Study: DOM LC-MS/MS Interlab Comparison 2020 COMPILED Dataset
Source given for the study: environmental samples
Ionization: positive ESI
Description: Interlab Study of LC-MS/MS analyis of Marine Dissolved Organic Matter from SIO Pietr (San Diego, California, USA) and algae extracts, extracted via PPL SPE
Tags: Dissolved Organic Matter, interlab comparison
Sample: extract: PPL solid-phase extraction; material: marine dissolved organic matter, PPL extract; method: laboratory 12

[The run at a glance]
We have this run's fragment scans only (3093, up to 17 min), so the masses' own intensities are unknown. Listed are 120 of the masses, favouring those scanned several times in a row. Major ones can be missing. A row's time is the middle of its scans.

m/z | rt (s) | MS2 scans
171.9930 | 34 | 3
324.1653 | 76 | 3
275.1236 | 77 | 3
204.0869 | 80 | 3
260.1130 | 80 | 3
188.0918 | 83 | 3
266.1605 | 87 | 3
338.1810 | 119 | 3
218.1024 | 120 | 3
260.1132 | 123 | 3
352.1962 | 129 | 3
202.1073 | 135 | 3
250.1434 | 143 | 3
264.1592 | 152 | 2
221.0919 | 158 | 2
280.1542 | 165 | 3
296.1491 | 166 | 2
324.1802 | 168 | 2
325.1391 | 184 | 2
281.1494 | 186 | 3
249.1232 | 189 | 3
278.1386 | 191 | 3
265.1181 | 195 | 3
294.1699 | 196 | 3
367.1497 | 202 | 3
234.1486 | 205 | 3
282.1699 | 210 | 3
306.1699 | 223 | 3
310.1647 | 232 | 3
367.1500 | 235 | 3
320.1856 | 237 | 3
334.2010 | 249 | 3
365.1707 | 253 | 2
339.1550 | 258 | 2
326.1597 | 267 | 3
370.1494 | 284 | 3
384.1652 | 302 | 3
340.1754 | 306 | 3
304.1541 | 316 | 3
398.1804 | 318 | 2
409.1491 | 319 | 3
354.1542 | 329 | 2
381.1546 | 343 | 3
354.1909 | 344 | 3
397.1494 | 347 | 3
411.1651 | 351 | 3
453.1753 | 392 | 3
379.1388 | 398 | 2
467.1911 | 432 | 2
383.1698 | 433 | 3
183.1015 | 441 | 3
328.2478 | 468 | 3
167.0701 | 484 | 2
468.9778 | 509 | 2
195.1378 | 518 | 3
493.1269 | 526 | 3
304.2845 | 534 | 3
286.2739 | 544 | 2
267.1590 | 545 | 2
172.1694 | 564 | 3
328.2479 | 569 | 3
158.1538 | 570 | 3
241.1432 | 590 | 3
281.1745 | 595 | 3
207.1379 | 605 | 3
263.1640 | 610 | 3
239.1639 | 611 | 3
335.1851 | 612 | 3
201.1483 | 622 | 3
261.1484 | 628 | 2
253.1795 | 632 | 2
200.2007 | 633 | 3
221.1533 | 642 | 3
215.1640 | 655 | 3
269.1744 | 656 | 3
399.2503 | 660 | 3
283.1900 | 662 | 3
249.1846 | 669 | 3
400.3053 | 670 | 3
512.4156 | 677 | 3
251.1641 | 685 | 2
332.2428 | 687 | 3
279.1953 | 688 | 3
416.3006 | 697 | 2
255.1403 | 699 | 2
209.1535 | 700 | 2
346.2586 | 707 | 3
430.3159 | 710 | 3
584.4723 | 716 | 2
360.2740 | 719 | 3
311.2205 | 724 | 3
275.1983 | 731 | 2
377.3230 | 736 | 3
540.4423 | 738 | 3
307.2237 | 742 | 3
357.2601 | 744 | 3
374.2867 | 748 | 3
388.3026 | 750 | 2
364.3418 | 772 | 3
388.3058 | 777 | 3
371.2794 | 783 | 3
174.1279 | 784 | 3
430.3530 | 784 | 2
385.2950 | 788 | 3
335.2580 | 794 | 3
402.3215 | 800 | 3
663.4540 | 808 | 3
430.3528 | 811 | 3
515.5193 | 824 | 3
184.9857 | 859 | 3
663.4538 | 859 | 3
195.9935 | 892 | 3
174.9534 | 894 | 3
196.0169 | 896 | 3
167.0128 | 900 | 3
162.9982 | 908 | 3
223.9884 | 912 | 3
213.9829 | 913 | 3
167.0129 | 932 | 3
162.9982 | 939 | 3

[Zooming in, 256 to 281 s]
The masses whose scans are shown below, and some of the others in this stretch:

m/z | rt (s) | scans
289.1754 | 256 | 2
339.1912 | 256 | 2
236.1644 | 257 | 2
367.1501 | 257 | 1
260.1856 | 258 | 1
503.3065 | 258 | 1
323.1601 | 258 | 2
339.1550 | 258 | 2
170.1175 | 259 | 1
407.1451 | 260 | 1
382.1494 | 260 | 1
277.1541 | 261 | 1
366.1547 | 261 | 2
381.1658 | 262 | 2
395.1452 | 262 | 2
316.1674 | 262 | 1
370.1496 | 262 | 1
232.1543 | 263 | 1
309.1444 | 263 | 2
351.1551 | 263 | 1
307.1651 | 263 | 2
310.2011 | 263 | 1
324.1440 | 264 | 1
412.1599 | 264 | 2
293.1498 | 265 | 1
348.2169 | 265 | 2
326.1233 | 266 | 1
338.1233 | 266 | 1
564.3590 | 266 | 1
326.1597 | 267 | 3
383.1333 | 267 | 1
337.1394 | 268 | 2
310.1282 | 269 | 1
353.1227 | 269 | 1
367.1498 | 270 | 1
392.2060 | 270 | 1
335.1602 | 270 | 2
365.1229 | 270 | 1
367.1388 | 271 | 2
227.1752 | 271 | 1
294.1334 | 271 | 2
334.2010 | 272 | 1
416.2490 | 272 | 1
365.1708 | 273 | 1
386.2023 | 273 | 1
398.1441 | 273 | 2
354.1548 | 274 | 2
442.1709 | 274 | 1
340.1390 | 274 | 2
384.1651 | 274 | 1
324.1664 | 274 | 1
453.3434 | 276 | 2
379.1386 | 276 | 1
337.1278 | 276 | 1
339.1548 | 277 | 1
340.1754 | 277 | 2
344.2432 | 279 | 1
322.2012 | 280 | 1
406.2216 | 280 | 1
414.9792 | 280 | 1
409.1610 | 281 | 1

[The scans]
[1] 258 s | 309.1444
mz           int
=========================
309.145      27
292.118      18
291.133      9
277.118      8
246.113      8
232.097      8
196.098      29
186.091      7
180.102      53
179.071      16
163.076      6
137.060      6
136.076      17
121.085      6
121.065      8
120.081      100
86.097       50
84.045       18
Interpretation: The ion is C15H21N2O5+. Confidence 1.00. Likely class: Carboxylic acids and derivatives.
Peak formulas, by exact mass:
309.145: precursor
292.118: C15H18NO5+ loss of NH3
277.118: C14H17N2O4+ loss of CH4O
246.113: C14H16NO3+ loss of CH5NO2
232.097: C13H14NO3+ loss of C2H7NO2
196.098: C10H14NO3+
186.091: C12H12NO+
180.102: C10H14NO2+
179.071: C10H11O3+
163.076: C10H11O2+
137.060: C8H9O2+
136.076: C8H10NO+
121.065: C8H9O+
120.081: C8H10N+
86.097: C5H12N+
84.045: C4H6NO+

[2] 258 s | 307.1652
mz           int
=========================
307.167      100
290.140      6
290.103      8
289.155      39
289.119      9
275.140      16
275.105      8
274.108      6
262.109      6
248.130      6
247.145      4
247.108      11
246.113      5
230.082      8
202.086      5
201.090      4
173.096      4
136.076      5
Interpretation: The ion is C16H23N2O4+. Confidence 0.97.
Peak formulas, by exact mass:
307.167: precursor
290.140: C16H20NO4+ loss of NH3
289.155: C16H21N2O3+ loss of H2O
275.140: C15H19N2O3+ loss of CH4O
262.109: C14H16NO4+ loss of C2H7N
248.130: C14H18NO3+ loss of C2H5NO
247.145: C14H19N2O2+ loss of C2H4O2
247.108: C13H15N2O3+ loss of C3H8O
230.082: C13H12NO3+
202.086: C12H12NO2+
173.096: C12H13O+
136.076: C8H10NO+

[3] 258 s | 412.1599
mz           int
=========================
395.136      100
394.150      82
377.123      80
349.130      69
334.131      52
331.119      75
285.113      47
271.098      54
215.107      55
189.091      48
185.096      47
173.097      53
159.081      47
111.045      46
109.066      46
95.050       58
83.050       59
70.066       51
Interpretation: The ion is C19H26NO9+. Confidence 0.99.
Peak formulas, by exact mass:
395.136: C19H23O9+ loss of NH3
394.150: C19H24NO8+ loss of H2O
349.130: C18H21O7+ loss of CH5NO2
334.131: C17H20NO6+ loss of C2H6O3
331.119: C18H19O6+
285.113: C17H17O4+
271.098: C16H15O4+
215.107: C14H15O2+
189.091: C12H13O2+
185.096: C13H13O+
173.097: C12H13O+
159.081: C11H11O+
111.045: C6H7O2+
109.066: C7H9O+
95.050: C6H7O+
83.050: C5H7O+

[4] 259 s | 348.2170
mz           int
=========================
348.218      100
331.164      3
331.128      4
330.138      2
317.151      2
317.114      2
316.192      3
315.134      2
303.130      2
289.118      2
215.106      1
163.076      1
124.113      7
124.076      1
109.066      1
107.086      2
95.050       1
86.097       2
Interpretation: The ion is C20H30NO4+. Confidence 0.90.
Peak formulas, by exact mass:
348.218: precursor
316.192: C19H26NO3+ loss of CH4O
163.076: C10H11O2+
124.113: C8H14N+
124.076: C7H10NO+
109.066: C7H9O+
107.086: C8H11+
95.050: C6H7O+
86.097: C5H12N+

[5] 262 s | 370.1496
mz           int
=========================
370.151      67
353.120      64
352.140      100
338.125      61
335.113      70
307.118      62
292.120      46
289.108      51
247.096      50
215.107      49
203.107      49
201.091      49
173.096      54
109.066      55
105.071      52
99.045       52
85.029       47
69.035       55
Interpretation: The ion is C17H24NO8+. Confidence 0.98.
Peak formulas, by exact mass:
370.151: precursor
352.140: C17H22NO7+ loss of H2O
338.125: C16H20NO7+ loss of CH4O
335.113: C17H19O7+ loss of H2O + NH3
292.120: C15H18NO5+ loss of C2H6O3
289.108: C16H17O5+
215.107: C14H15O2+
203.107: C13H15O2+
201.091: C13H13O2+
173.096: C12H13O+
109.066: C7H9O+
105.071: C8H9+
99.045: C5H7O2+
85.029: C4H5O2+
69.035: C4H5O+

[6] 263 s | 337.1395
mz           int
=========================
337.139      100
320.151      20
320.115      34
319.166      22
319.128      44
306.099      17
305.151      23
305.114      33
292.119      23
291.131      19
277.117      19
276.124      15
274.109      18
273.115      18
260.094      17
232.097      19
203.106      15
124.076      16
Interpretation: The ion is C16H21N2O6+. This scan alone may not settle the call. Confidence 0.90.
Peak formulas, by exact mass:
337.139: precursor
320.115: C16H18NO6+ loss of NH3
306.099: C15H16NO6+ loss of CH5N
305.114: C15H17N2O5+ loss of CH4O
292.119: C15H18NO5+ loss of CH3NO
276.124: C15H18NO4+ loss of CH3NO2
274.109: C15H16NO4+ loss of CH5NO2
260.094: C14H14NO4+ loss of C2H7NO2
232.097: C13H14NO3+
124.076: C7H10NO+

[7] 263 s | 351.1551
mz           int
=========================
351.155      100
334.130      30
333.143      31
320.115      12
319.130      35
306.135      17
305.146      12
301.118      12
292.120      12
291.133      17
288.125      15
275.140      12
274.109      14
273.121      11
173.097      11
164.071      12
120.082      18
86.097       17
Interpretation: Ion formula probably C17H23N2O6+. Confidence 0.67.
Peak formulas, by exact mass:
351.155: precursor
334.130: C17H20NO6+ loss of NH3
320.115: C16H18NO6+ loss of CH5N
319.130: C16H19N2O5+ loss of CH4O
306.135: C16H20NO5+ loss of CH3NO
292.120: C15H18NO5+ loss of C2H5NO
288.125: C16H18NO4+ loss of CH5NO2
275.140: C15H19N2O3+ loss of C2H4O3
274.109: C15H16NO4+ loss of C2H7NO2
273.121: C12H19NO6+•
173.097: C12H13O+
164.071: C9H10NO2+
120.082: C8H10N+
86.097: C5H12N+

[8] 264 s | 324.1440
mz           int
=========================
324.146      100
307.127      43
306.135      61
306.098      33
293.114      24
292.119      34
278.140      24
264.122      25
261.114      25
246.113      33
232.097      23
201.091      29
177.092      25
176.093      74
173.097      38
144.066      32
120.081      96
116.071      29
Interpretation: Likely formula C16H21NO6 ([M+H]+, ion C16H22NO6+). Confidence 0.90.
Peak formulas, by exact mass:
324.146: precursor
306.135: C16H20NO5+ loss of H2O
292.119: C15H18NO5+ loss of CH4O
278.140: C15H20NO4+ loss of CH2O2
261.114: C15H17O4+ loss of CH5NO2
246.113: C14H16NO3+ loss of C2H6O3
232.097: C13H14NO3+ loss of C3H8O3
201.091: C13H13O2+
177.092: C11H13O2+
176.093: C7H14NO4+
173.097: C12H13O+
144.066: C6H10NO3+
120.081: C8H10N+
116.071: C5H10NO2+

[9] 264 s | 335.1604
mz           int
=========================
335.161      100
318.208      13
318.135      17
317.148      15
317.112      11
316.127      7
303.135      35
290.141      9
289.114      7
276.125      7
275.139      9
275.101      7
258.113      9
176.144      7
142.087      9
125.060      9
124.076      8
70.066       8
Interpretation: The ion is C17H23N2O5+. This ion alone may not settle the call. Confidence 0.95.
Peak formulas, by exact mass:
335.161: precursor
318.135: C17H20NO5+ loss of NH3
303.135: C16H19N2O4+ loss of CH4O
290.141: C16H20NO4+ loss of CH3NO
276.125: C15H18NO4+ loss of C2H5NO
258.113: C15H16NO3+ loss of C2H7NO2
176.144: C12H18N+
142.087: C7H12NO2+
125.060: C7H9O2+
124.076: C7H10NO+
70.066: C4H8N+

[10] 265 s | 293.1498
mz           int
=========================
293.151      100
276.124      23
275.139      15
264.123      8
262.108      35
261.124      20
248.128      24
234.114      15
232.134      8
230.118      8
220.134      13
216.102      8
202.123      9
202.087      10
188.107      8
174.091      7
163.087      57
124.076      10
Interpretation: The ion is C15H21N2O4+. Confidence 0.99.
Peak formulas, by exact mass:
293.151: precursor
276.124: C15H18NO4+ loss of NH3
264.123: C14H18NO4+ loss of CH3N
262.108: C14H16NO4+ loss of CH5N
261.124: C14H17N2O3+ loss of CH4O
248.128: C14H18NO3+ loss of CH3NO
234.114: C13H16NO3+ loss of C2H5NO
232.134: C14H18NO2+ loss of CH3NO2
230.118: C14H16NO2+ loss of CH5NO2
220.134: C13H18NO2+ loss of C2H3NO2
216.102: C13H14NO2+ loss of C2H7NO2
202.123: C13H16NO+ loss of C2H5NO3
202.087: C12H12NO2+ loss of C3H9NO2
188.107: C12H14NO+
163.087: C9H11N2O+
124.076: C7H10NO+

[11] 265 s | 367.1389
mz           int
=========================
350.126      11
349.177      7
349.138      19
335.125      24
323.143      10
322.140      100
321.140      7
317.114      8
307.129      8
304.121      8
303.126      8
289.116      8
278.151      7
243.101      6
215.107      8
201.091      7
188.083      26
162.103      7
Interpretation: Likely formula C18H22O8 ([M+H]+, ion C18H23O8+).

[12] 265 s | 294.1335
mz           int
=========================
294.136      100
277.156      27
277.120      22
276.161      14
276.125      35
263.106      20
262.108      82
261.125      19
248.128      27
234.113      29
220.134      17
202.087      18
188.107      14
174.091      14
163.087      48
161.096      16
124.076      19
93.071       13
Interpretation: Likely formula C15H19NO5 ([M+H]+, ion C15H20NO5+). Confidence 0.78.
Peak formulas, by exact mass:
294.136: precursor
276.125: C15H18NO4+ loss of H2O
262.108: C14H16NO4+ loss of CH4O
248.128: C14H18NO3+ loss of CH2O2
234.113: C13H16NO3+ loss of C2H4O2
220.134: C13H18NO2+ loss of C2H2O3
202.087: C12H12NO2+ loss of C3H8O3
174.091: C11H12NO+
161.096: C11H13O+
124.076: C7H10NO+
93.071: C7H9+

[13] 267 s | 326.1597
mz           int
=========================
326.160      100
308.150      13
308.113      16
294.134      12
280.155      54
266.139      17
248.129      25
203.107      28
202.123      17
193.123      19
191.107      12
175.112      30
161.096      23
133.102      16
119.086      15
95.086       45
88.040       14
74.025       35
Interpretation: Likely formula C16H23NO6 ([M+H]+, ion C16H24NO6+). Confidence 0.95. Likely class: Carboxylic acids and derivatives.
Peak formulas, by exact mass:
326.160: precursor
308.150: C16H22NO5+ loss of H2O
294.134: C15H20NO5+ loss of CH4O
280.155: C15H22NO4+ loss of CH2O2
266.139: C14H20NO4+ loss of C2H4O2
248.129: C14H18NO3+ loss of C2H6O3
203.107: C13H15O2+
202.123: C13H16NO+
193.123: C12H17O2+
191.107: C12H15O2+
175.112: C12H15O+
161.096: C11H13O+
119.086: C9H11+
95.086: C7H11+
88.040: C3H6NO2+
74.025: C2H4NO2+
Chance of each structure for C16H23NO6 [M+H]+:
COC(=O)C(C)C=CC=C(C)C1CNC(C(=O)O)C1CC(=O)O (in silico) (0.08)
CC(=CC=CC(C)(C)C(=O)O)C1CNC(C(=O)O)C1CC(=O)O (0.04)
COC(=O)C1NCC(C(C)=CC=CC(C)C(=O)O)C1CC(=O)O (in silico) (0.03)
COC(=O)CC1C(C(C)=CC=CC(C)C(=O)O)CNC1C(=O)O (in silico) (0.03)
something else (0.82)

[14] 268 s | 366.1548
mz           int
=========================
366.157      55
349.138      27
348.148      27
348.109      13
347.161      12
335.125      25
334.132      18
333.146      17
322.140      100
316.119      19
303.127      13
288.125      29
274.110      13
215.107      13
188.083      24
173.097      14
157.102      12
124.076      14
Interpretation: Likely formula C18H23NO7 ([M+H]+, ion C18H24NO7+).

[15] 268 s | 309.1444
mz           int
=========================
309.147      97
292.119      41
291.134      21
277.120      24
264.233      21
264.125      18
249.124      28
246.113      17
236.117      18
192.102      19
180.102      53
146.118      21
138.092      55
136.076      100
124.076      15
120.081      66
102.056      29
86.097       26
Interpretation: Likely formula C15H20N2O5 ([M+H]+, ion C15H21N2O5+). Confidence 0.97.
Peak formulas, by exact mass:
309.147: precursor
292.119: C15H18NO5+ loss of NH3
291.134: C15H19N2O4+ loss of H2O
277.120: C14H17N2O4+ loss of CH4O
264.125: C14H18NO4+ loss of CH3NO
249.124: C13H17N2O3+ loss of C2H4O2
246.113: C14H16NO3+ loss of CH5NO2
236.117: C12H16N2O3+•
192.102: C11H14NO2+
180.102: C10H14NO2+
146.118: C7H16NO2+
138.092: C8H12NO+
136.076: C8H10NO+
124.076: C7H10NO+
120.081: C8H10N+
102.056: C4H8NO2+
86.097: C5H12N+
Chance of each structure for C15H20N2O5 [M+H]+:
COC(=O)C(Cc1ccccc1)NC(=O)C(N)CCC(=O)O (0.06)
COC(=O)CC(N)C(=O)NC(Cc1ccccc1)C(=O)OC (0.05)
COC(=O)C(Cc1ccccc1)NC(=O)CCC(N)C(=O)O (in silico) (0.03)
something else (0.86)

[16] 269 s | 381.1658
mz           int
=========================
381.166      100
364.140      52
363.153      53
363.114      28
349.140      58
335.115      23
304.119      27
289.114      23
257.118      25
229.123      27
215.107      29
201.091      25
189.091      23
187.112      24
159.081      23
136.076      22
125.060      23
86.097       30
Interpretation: The ion is C18H25N2O7+. This ion alone may not settle the call. Confidence 0.91.
Peak formulas, by exact mass:
381.166: precursor
364.140: C18H22NO7+ loss of NH3
349.140: C17H21N2O6+ loss of CH4O
335.115: C17H19O7+ loss of CH6N2
304.119: C16H18NO5+ loss of C2H7NO2
257.118: C16H17O3+
229.123: C15H17O2+
215.107: C14H15O2+
189.091: C12H13O2+
187.112: C13H15O+
159.081: C11H11O+
136.076: C8H10NO+
125.060: C7H9O2+
86.097: C5H12N+

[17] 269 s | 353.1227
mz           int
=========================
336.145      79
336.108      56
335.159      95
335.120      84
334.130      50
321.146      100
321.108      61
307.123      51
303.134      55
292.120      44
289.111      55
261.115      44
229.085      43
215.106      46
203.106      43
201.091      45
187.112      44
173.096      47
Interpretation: Likely formula C17H20O8 ([M+H]+, ion C17H21O8+).

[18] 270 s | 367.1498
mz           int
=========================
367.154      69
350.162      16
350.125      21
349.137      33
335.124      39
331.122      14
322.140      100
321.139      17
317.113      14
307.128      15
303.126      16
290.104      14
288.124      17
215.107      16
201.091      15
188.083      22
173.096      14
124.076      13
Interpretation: Losses from the precursor: NH3 to 350.125, CH4O to 335.124. Low-mass fragments fit 124.076 C7H10NO+.

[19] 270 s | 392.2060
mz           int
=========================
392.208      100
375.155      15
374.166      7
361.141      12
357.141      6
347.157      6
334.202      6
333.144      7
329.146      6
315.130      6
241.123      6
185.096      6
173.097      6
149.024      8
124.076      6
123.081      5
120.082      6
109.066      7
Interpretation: Ion formula probably C21H30NO6+. Confidence 0.53.
Peak formulas, by exact mass:
392.208: precursor
334.202: C19H28NO4+ loss of C2H2O2
241.123: C16H17O2+
185.096: C13H13O+
173.097: C12H13O+
149.024: C8H5O3+
124.076: C7H10NO+
120.082: C8H10N+
109.066: C7H9O+

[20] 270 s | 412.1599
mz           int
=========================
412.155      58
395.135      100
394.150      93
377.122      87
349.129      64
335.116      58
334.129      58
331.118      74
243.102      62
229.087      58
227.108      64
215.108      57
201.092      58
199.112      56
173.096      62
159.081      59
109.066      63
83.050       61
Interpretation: Ion formula probably C19H26NO9+. Confidence 0.81.
Peak formulas, by exact mass:
395.135: C19H23O9+ loss of NH3
394.150: C19H24NO8+ loss of H2O
349.129: C18H21O7+ loss of CH5NO2
334.129: C17H20NO6+ loss of C2H6O3
331.118: C18H19O6+
243.102: C15H15O3+
229.087: C14H13O3+
227.108: C15H15O2+
215.108: C14H15O2+
201.092: C13H13O2+
199.112: C14H15O+
173.096: C12H13O+
159.081: C11H11O+
109.066: C7H9O+
83.050: C5H7O+

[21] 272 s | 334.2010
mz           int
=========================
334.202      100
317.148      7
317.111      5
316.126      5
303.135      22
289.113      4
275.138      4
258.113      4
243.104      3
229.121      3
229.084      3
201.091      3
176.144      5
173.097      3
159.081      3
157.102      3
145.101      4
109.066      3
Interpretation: Ion formula probably C19H28NO4+.

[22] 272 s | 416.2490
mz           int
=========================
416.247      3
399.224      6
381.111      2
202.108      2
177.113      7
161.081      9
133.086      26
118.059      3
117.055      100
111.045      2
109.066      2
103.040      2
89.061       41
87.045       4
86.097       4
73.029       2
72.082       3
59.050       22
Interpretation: Tentatively COC(=O)COCCOCCOCCOCCOCCOCCOCCO (C17H34O10, [M+NH4]+). Confidence 0.69. Likely class: Carboxylic acids and derivatives.
Peak formulas, by exact mass:
416.247: precursor
399.224: C17H35O10+ loss of NH3
177.113: C8H17O4+
161.081: C7H13O4+
117.055: C5H9O3+
89.061: C4H9O2+
87.045: C4H7O2+
59.050: C3H7O+
Chance of each structure for C17H34O10 [M+NH4]+:
COC(=O)COCCOCCOCCOCCOCCOCCOCCO (0.69)
O=C(O)CCOCCOCCOCCOCCOCCOCCOCCO (0.04)
something else (0.27)

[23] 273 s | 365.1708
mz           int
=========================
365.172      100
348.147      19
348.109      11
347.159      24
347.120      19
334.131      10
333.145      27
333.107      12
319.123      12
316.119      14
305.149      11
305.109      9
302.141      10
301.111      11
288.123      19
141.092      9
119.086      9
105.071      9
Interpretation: Ion formula probably C18H25N2O6+. Confidence 0.72.
Peak formulas, by exact mass:
365.172: precursor
348.147: C18H22NO6+ loss of NH3
334.131: C17H20NO6+ loss of CH5N
333.145: C17H21N2O5+ loss of CH4O
316.119: C17H18NO5+
302.141: C17H20NO4+ loss of CH5NO2
288.123: C16H18NO4+ loss of C2H7NO2
141.092: C8H13O2+
119.086: C9H11+
105.071: C8H9+

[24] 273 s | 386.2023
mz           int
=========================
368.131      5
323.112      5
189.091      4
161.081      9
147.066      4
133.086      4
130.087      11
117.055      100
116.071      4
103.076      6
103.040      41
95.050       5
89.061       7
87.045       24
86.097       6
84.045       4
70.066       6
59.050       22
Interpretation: Likely formula C15H28O10 ([M+NH4]+, ion C15H32NO10+). Confidence 0.75.
Peak formulas, by exact mass:
189.091: C12H13O2+
161.081: C7H13O4+
147.066: C6H11O4+
117.055: C5H9O3+
103.076: C5H11O2+
103.040: C4H7O3+
95.050: C6H7O+
89.061: C4H9O2+
87.045: C4H7O2+
59.050: C3H7O+
Chance of each structure for C15H28O10 [M+NH4]+:
COC(=O)COCCOCCOCCOCCOCCOCC(=O)O (0.20)
something else (0.80)

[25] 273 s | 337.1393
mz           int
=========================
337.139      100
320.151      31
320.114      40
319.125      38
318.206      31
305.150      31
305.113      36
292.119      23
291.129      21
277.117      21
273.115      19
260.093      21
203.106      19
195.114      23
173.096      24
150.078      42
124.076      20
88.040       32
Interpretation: Ion formula probably C16H21N2O6+. This spectrum alone may not be enough to confirm it. Confidence 0.67.
Peak formulas, by exact mass:
337.139: precursor
320.114: C16H18NO6+ loss of NH3
292.119: C15H18NO5+ loss of CH3NO
260.093: C14H14NO4+ loss of C2H7NO2
195.114: C10H15N2O2+
173.096: C12H13O+
124.076: C7H10NO+
88.040: C3H6NO2+

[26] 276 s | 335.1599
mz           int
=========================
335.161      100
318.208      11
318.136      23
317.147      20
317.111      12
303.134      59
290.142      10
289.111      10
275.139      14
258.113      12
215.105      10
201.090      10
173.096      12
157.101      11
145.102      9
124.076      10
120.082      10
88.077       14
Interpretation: Ion formula probably C17H23N2O5+. This spectrum alone may not be enough to confirm it. Confidence 0.61.
Peak formulas, by exact mass:
335.161: precursor
318.136: C17H20NO5+ loss of NH3
303.134: C16H19N2O4+ loss of CH4O
173.096: C12H13O+
157.101: C12H13+
124.076: C7H10NO+
120.082: C8H10N+
88.077: C4H10NO+

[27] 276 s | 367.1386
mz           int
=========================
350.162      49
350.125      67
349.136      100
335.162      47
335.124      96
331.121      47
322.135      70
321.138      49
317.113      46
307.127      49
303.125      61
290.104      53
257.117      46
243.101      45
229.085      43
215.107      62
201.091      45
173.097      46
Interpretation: Ion formula probably C18H23O8+. This scan alone may not settle the call.

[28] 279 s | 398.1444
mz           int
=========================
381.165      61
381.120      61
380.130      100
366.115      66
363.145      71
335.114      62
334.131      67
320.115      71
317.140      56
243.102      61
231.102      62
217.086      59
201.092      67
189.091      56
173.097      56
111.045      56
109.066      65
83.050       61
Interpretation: The ion is C18H24NO9+. Confidence 1.00.
Peak formulas, by exact mass:
381.120: C18H21O9+ loss of NH3
335.114: C17H19O7+ loss of CH5NO2
334.131: C17H20NO6+ loss of CH2O2 + H2O
320.115: C16H18NO6+ loss of C2H6O3
217.086: C13H13O3+
201.092: C13H13O2+
189.091: C12H13O2+
173.097: C12H13O+
111.045: C6H7O2+
109.066: C7H9O+
83.050: C5H7O+

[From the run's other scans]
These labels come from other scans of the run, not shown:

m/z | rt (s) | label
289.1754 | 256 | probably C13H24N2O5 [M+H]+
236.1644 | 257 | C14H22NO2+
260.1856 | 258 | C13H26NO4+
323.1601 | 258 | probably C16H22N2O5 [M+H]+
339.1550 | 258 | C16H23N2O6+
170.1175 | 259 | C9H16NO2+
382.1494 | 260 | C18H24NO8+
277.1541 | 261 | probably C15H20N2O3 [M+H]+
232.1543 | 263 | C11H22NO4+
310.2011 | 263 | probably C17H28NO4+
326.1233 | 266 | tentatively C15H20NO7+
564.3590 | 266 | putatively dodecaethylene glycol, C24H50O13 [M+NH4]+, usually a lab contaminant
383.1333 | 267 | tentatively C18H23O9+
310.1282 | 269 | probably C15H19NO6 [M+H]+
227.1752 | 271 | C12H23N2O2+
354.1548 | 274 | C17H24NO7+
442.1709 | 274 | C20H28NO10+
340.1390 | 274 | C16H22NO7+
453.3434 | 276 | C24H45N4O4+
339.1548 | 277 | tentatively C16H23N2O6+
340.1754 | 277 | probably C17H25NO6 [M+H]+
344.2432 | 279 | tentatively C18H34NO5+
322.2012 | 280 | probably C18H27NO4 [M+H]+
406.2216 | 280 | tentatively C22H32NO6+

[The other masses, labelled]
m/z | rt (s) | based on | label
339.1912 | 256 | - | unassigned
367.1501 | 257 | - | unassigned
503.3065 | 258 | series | probably a PEG-type polymer or detergent, one of a series with steps of C2H4O
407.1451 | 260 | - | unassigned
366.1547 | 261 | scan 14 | probably C18H23NO7 [M+H]+
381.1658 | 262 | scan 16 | probably C18H25N2O7+
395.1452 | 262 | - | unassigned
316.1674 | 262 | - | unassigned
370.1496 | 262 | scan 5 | C17H24NO8+
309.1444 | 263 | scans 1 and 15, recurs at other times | probably C15H20N2O5 [M+H]+ (perhaps background, or a peak's tail)
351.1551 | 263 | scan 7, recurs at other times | tentatively C17H23N2O6+ (perhaps background, or a peak's tail)
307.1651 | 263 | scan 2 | C16H23N2O4+
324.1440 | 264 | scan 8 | probably C16H21NO6 [M+H]+
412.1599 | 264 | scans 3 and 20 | C19H26NO9+
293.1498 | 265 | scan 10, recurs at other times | C15H21N2O4+ (perhaps background, or a peak's tail)
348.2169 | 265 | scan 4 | C20H30NO4+
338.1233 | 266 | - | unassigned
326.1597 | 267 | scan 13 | probably C16H23NO6 [M+H]+
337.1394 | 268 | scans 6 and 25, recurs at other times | probably C16H21N2O6+ (perhaps background, or a peak's tail)
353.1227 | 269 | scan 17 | probably C17H20O8 [M+H]+
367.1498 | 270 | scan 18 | unassigned
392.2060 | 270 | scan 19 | tentatively C21H30NO6+
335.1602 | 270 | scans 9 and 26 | probably C17H23N2O5+
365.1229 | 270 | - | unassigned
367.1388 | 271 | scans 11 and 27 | probably C18H22O8 [M+H]+
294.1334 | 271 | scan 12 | probably C15H19NO5 [M+H]+
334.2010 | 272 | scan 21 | tentatively C19H28NO4+
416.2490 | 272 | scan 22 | tentatively COC(=O)COCCOCCOCCOCCOCCOCCOCCO, C17H34O10 [M+NH4]+, usually a lab contaminant
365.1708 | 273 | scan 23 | tentatively C18H25N2O6+
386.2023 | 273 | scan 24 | probably C15H28O10 [M+NH4]+
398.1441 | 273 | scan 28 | C18H24NO9+
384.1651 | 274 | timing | probably [M+NH4]+ of the molecule that gives 367.1388 (C18H22O8)
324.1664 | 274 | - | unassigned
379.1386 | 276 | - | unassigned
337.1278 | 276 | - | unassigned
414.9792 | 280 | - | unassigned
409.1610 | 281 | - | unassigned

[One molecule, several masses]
- At 271 s, 2 masses probably come from one molecule, C18H22O8: 367.1388 [M+H]+ and 384.1651 [M+NH4]+.